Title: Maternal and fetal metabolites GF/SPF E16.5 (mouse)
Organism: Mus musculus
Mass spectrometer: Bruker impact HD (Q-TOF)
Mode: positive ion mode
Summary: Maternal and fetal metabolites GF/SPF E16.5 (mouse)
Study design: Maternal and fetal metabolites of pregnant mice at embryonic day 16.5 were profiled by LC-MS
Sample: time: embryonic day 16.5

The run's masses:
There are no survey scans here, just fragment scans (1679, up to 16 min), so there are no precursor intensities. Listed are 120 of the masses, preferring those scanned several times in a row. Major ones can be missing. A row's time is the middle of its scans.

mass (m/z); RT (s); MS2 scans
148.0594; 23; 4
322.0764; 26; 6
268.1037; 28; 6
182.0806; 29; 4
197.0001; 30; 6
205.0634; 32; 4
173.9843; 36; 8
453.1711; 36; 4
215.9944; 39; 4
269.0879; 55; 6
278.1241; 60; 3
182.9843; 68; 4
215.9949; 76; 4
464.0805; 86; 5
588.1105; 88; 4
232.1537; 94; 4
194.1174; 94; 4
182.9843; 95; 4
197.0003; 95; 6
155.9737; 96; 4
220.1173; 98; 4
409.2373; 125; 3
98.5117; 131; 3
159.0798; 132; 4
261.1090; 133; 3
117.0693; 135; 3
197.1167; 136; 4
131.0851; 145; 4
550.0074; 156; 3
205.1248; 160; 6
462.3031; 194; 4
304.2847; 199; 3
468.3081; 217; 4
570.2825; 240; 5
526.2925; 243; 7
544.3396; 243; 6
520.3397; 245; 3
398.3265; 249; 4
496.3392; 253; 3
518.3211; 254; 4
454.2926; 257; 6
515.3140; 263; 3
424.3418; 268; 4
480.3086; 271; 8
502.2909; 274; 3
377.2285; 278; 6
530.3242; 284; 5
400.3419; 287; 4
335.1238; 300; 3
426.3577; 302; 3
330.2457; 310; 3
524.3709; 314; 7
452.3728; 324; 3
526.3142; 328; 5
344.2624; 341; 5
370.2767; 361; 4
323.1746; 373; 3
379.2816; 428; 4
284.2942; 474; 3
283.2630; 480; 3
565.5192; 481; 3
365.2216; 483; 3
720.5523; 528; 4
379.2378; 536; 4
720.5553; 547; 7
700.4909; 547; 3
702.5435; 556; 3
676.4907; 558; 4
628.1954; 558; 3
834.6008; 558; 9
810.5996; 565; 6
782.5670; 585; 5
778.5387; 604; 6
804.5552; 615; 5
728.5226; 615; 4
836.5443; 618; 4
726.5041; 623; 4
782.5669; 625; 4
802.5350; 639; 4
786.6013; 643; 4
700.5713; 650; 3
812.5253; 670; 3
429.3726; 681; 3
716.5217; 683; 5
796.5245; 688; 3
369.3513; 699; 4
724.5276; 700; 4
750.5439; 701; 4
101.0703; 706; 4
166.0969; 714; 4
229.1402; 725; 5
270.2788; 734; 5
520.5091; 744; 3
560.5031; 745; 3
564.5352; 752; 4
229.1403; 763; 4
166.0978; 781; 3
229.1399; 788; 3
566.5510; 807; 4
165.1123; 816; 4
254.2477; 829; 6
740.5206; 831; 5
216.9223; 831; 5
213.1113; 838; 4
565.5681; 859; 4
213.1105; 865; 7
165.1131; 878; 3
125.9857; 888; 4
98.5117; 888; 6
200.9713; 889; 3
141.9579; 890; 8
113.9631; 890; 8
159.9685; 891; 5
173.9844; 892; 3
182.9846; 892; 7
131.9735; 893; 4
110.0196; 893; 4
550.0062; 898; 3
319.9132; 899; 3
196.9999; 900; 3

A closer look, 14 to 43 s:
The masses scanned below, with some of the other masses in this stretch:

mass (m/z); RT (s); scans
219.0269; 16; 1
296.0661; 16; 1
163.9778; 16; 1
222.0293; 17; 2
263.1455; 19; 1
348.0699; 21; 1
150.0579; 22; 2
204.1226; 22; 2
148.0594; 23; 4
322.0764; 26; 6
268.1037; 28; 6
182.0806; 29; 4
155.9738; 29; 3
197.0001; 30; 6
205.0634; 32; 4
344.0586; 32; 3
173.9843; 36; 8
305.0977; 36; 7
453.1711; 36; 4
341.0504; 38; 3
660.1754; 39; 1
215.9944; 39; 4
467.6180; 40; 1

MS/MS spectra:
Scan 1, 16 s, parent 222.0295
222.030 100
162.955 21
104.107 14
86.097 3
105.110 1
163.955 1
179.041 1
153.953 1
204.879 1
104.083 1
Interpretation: Mass differences fit C3H9N to 162.955. Formula: undetermined. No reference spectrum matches.

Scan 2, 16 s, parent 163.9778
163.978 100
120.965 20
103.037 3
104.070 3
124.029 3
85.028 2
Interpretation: Formula: undetermined. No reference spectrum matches.

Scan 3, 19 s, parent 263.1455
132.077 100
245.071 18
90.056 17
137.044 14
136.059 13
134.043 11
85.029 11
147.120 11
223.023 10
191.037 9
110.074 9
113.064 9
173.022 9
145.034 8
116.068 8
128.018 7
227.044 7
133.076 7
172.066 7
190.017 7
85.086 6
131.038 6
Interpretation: The ion is C8H19N6O4+. This scan alone may not settle the call.
Assigned peaks:
85.029: C4H5O2+
132.077: C4H10N3O2+
136.059: C4H10NO4+

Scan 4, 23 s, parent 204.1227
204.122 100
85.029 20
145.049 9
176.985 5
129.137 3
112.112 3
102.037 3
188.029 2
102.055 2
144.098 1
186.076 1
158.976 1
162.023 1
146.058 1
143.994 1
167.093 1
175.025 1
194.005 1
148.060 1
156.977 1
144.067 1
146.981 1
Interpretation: The ion is C9H18NO4+.
Assigned peaks:
85.029: C4H5O2+
102.055: C4H8NO2+
112.112: C7H14N+
145.049: C6H9O4+
148.060: C5H10NO4+
204.122: C9H18NO4+ (precursor)

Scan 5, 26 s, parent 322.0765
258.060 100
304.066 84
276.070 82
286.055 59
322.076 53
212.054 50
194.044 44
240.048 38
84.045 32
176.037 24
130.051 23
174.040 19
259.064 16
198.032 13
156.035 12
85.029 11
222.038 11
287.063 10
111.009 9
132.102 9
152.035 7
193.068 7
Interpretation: Ion C11H16NO10+, likely [M+H]+ of C11H15NO10; structure open.
Possible structures for C11H15NO10 [M+H]+ (probability):
O=C(O)CCC(NC(=O)CC(O)(CC(=O)O)C(=O)O)C(=O)O (0.19)
O=C(O)CCC(NC(=O)C(O)(CC(=O)O)CC(=O)O)C(=O)O (0.06)
none of these (0.75)
Assigned peaks:
84.045: C4H6NO+
85.029: C4H5O2+
174.040: C6H8NO5+
194.044: C9H8NO4+
212.054: C9H10NO5+
222.038: C10H8NO5+
258.060: C10H12NO7+
276.070: C10H14NO8+
286.055: C11H12NO8+
287.063: C11H13NO8+•
304.066: C11H14NO9+
322.076: C11H16NO10+ (precursor)

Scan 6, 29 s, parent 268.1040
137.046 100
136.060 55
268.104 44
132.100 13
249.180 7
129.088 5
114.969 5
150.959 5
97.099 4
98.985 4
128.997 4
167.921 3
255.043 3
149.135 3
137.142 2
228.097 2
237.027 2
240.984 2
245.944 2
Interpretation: Ion C10H14N5O4+, likely [M+H]+ of C10H13N5O4; structure open. This scan alone may not settle the call.
Possible structures for C10H13N5O4 [M+H]+ (probability):
Adenosine, Nc1ncnc2c1ncn2C1OC(CO)C(O)C1O (0.07)
2-(hydroxymethyl)-5-(2-imino-1H-purin-9-yl)oxolane-3,4-diol, N=c1nc2c(c[nH]1)ncn2C1OC(CO)C(O)C1O (0.04)
Nc1nncc2c1ncn2C1OC(CO)C(O)C1O (0.04)
none of these (0.85)
Assigned peaks:
137.046: C5H5N4O+
268.104: C10H14N5O4+ (precursor)

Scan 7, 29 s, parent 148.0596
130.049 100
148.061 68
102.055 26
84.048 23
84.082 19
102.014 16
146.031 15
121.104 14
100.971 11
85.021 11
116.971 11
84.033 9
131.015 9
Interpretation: [M+H]+ of C5H9NO4, probably glutamic acid, NC(CCC(=O)O)C(=O)O. This scan alone may not settle the call.
Possible structures for C5H9NO4 [M+H]+ (probability):
glutamic acid, NC(CCC(=O)O)C(=O)O (0.83)
none of these (0.17)
Assigned peaks:
102.055: C4H8NO2+
130.049: C5H8NO3+
148.061: C5H10NO4+ (precursor)

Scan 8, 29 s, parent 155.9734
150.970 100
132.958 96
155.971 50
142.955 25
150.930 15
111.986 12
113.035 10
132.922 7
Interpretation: Likely inorganic or metal-containing ion.

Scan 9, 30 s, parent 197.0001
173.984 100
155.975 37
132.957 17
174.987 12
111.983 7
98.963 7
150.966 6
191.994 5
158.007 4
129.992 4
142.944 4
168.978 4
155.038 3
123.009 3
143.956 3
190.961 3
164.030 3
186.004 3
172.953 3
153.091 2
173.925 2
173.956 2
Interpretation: Likely inorganic or metal-containing ion.

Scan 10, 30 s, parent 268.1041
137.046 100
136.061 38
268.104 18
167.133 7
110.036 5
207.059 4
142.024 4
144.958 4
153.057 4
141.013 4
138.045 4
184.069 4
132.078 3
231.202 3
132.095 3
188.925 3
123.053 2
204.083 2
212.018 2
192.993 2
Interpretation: Ion C10H14N5O4+, likely [M+H]+ of C10H13N5O4; structure open. This scan alone may not settle the call.
Possible structures for C10H13N5O4 [M+H]+ (probability):
Adenosine, Nc1ncnc2c1ncn2C1OC(CO)C(O)C1O (0.07)
2-(hydroxymethyl)-5-(2-imino-1H-purin-9-yl)oxolane-3,4-diol, N=c1nc2c(c[nH]1)ncn2C1OC(CO)C(O)C1O (0.04)
Nc1nncc2c1ncn2C1OC(CO)C(O)C1O (0.04)
none of these (0.85)
Assigned peaks:
136.061: C5H6N5+
137.046: C5H5N4O+
142.024: C4H4N3O3+
268.104: C10H14N5O4+ (precursor)

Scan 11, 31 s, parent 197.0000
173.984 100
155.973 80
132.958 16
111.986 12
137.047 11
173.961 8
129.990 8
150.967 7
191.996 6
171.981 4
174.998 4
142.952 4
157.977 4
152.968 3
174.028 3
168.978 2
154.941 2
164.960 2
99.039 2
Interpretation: Likely inorganic or metal-containing ion.

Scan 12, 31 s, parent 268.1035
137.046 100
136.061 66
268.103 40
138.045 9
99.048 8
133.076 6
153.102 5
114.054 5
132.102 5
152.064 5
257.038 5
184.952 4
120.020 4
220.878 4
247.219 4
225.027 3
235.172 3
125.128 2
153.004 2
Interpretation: Ion C10H14N5O4+, likely [M+H]+ of C10H13N5O4; structure open.
Assigned peaks:
114.054: C5H8NO2+
133.076: C8H9N2+
136.061: C5H6N5+
137.046: C5H5N4O+
153.102: C8H13N2O+
268.103: C10H14N5O4+ (precursor)

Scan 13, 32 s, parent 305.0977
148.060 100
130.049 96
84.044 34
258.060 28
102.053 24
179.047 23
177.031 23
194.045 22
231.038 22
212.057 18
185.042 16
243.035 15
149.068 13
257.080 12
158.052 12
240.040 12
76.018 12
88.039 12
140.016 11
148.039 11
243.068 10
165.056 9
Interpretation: The ion is C11H17N2O8+.
Possible structures for C11H16N2O8 [M+H]+ (probability):
CC(=O)NC(CC(=O)NC(CCC(=O)O)C(=O)O)C(=O)O (0.34)
spaglumic acid, CC(=O)NC(CC(=O)O)C(=O)NC(CCC(=O)O)C(=O)O (0.18)
none of these (0.48)
Assigned peaks:
84.044: C4H6NO+
88.039: C3H6NO2+
130.049: C5H8NO3+
148.039: C8H6NO2+
148.060: C5H10NO4+
258.060: C10H12NO7+

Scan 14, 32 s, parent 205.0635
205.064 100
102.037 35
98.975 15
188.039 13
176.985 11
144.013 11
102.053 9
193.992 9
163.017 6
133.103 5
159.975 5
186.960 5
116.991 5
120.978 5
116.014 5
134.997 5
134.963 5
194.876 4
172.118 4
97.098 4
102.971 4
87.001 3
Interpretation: Best ion formula, uncertain: C7H13N2O3S+.

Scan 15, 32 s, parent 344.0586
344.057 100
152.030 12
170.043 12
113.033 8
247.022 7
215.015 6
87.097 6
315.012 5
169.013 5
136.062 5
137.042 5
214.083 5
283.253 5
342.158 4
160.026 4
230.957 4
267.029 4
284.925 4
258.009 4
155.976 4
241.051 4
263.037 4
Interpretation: Best ion formula, uncertain: C11H15NNaO10+. This scan alone may not settle the call.

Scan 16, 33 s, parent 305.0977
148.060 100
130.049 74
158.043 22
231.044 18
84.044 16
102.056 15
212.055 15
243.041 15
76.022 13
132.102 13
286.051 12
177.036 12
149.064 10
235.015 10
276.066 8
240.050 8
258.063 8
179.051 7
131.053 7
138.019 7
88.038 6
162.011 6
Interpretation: Ion C11H17N2O8+, likely [M+H]+ of C11H16N2O8; structure open.
Possible structures for C11H16N2O8 [M+H]+ (probability):
CC(=O)NC(CC(=O)NC(CCC(=O)O)C(=O)O)C(=O)O (0.25)
spaglumic acid, CC(=O)NC(CC(=O)O)C(=O)NC(CCC(=O)O)C(=O)O (0.12)
none of these (0.63)
Assigned peaks:
84.044: C4H6NO+
88.038: C3H6NO2+
130.049: C5H8NO3+
138.019: C6H4NO3+
148.060: C5H10NO4+
212.055: C9H10NO5+
240.050: C10H10NO6+

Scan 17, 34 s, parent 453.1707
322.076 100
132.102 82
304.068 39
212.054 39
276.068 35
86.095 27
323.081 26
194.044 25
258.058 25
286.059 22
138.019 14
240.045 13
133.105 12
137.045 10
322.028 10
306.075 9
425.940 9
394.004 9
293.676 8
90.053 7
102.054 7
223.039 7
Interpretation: By mass alone: 137.045 C5H5N4O+, 132.102 C6H14NO2+, 102.054 C4H8NO2+. Formula: undetermined. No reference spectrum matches.

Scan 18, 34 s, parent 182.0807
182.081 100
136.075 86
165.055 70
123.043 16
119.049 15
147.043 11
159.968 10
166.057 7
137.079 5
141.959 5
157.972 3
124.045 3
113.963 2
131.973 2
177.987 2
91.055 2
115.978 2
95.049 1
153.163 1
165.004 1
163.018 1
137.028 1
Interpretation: Neutral formula C9H11NO3 ([M+H]+); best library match Tyrosine, SMILES NC(Cc1ccc(O)cc1)C(=O)O.
Assigned peaks:
119.049: C8H7O+
123.043: C7H7O2+
136.075: C8H10NO+
147.043: C9H7O2+
165.055: C9H9O3+
182.081: C9H12NO3+ (precursor)

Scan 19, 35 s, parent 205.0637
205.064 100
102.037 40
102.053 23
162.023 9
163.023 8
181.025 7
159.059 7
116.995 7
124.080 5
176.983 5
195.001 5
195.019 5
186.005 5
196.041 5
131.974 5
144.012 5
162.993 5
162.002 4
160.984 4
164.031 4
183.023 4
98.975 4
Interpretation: Ion C7H13N2O3S+, likely [M+H]+ of C7H12N2O3S; structure open.

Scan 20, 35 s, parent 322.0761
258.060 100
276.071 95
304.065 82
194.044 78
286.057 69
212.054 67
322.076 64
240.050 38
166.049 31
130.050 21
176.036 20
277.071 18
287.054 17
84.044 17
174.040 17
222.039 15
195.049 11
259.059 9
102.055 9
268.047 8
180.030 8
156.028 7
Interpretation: The ion is C11H16NO10+.
Assigned peaks:
84.044: C4H6NO+
102.055: C4H8NO2+
130.050: C5H8NO3+
156.028: C6H6NO4+
166.049: C8H8NO3+
174.040: C6H8NO5+
194.044: C9H8NO4+
212.054: C9H10NO5+
222.039: C10H8NO5+
240.050: C10H10NO6+
258.060: C10H12NO7+
276.071: C10H14NO8+
304.065: C11H14NO9+
322.076: C11H16NO10+ (precursor)

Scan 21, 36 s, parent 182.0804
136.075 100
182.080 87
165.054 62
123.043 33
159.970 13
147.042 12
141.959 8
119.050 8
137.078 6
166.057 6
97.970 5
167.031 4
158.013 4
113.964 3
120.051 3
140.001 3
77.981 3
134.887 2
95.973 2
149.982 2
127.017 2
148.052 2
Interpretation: [M+H]+ of C9H11NO3, probably Tyrosine, NC(Cc1ccc(O)cc1)C(=O)O. Class: Carboxylic acids and derivatives. This scan alone may not settle the call.
Possible structures for C9H11NO3 [M+H]+ (probability):
Tyrosine, NC(Cc1ccc(O)cc1)C(=O)O (0.84)
none of these (0.16)
Assigned peaks:
119.050: C8H7O+
123.043: C7H7O2+
136.075: C8H10NO+ tyrosine immonium
165.054: C9H9O3+
182.080: C9H12NO3+ (precursor)

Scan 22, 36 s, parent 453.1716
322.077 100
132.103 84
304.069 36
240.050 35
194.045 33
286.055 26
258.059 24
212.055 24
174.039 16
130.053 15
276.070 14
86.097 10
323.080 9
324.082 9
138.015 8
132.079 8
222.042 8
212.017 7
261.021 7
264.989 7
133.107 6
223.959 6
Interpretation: By mass alone: 174.039 C6H8NO5+. Formula: undetermined. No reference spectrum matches.

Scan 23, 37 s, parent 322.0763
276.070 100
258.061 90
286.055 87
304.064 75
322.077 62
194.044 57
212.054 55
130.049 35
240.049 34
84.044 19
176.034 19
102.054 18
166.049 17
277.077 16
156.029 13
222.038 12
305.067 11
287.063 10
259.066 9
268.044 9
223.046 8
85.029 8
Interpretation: The ion is C11H16NO10+.
Assigned peaks:
84.044: C4H6NO+
85.029: C4H5O2+
102.054: C4H8NO2+
130.049: C5H8NO3+
156.029: C6H6NO4+
166.049: C8H8NO3+
176.034: C9H6NO3+
194.044: C9H8NO4+
212.054: C9H10NO5+
222.038: C10H8NO5+
240.049: C10H10NO6+
258.061: C10H12NO7+
268.044: C11H10NO7+
276.070: C10H14NO8+
286.055: C11H12NO8+
304.064: C11H14NO9+
322.077: C11H16NO10+ (precursor)

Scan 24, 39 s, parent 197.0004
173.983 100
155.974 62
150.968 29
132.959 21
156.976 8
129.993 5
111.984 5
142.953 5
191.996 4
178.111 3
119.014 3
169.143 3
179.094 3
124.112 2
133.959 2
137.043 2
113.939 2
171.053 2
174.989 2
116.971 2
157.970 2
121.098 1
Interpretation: Likely inorganic or metal-containing ion.

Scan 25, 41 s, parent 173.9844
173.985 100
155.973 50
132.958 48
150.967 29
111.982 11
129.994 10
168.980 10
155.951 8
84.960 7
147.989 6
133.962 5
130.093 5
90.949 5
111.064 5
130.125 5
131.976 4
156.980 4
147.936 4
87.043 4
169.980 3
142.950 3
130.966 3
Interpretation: Likely inorganic or metal-containing ion.

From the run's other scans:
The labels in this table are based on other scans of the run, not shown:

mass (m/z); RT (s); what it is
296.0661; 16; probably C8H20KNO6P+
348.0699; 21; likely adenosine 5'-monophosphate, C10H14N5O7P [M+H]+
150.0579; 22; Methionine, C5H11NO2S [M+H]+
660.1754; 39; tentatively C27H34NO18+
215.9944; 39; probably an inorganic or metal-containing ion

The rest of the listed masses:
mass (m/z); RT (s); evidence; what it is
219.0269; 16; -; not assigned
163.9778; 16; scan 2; not assigned
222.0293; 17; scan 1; not assigned
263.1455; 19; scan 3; probably C8H19N6O4+
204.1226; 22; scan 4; C9H18NO4+
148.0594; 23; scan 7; likely glutamic acid, C5H9NO4 [M+H]+
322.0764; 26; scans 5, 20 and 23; probably C11H15NO10 [M+H]+
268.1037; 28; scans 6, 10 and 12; probably C10H13N5O4 [M+H]+
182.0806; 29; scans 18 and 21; putatively Tyrosine, C9H11NO3 [M+H]+
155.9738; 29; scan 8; probably an inorganic or metal-containing ion
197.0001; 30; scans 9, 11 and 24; probably an inorganic or metal-containing ion
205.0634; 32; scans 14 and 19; probably C7H12N2O3S [M+H]+
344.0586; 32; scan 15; tentatively C11H15NNaO10+
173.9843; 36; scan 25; probably an inorganic or metal-containing ion
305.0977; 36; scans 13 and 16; probably C11H16N2O8 [M+H]+
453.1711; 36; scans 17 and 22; not assigned
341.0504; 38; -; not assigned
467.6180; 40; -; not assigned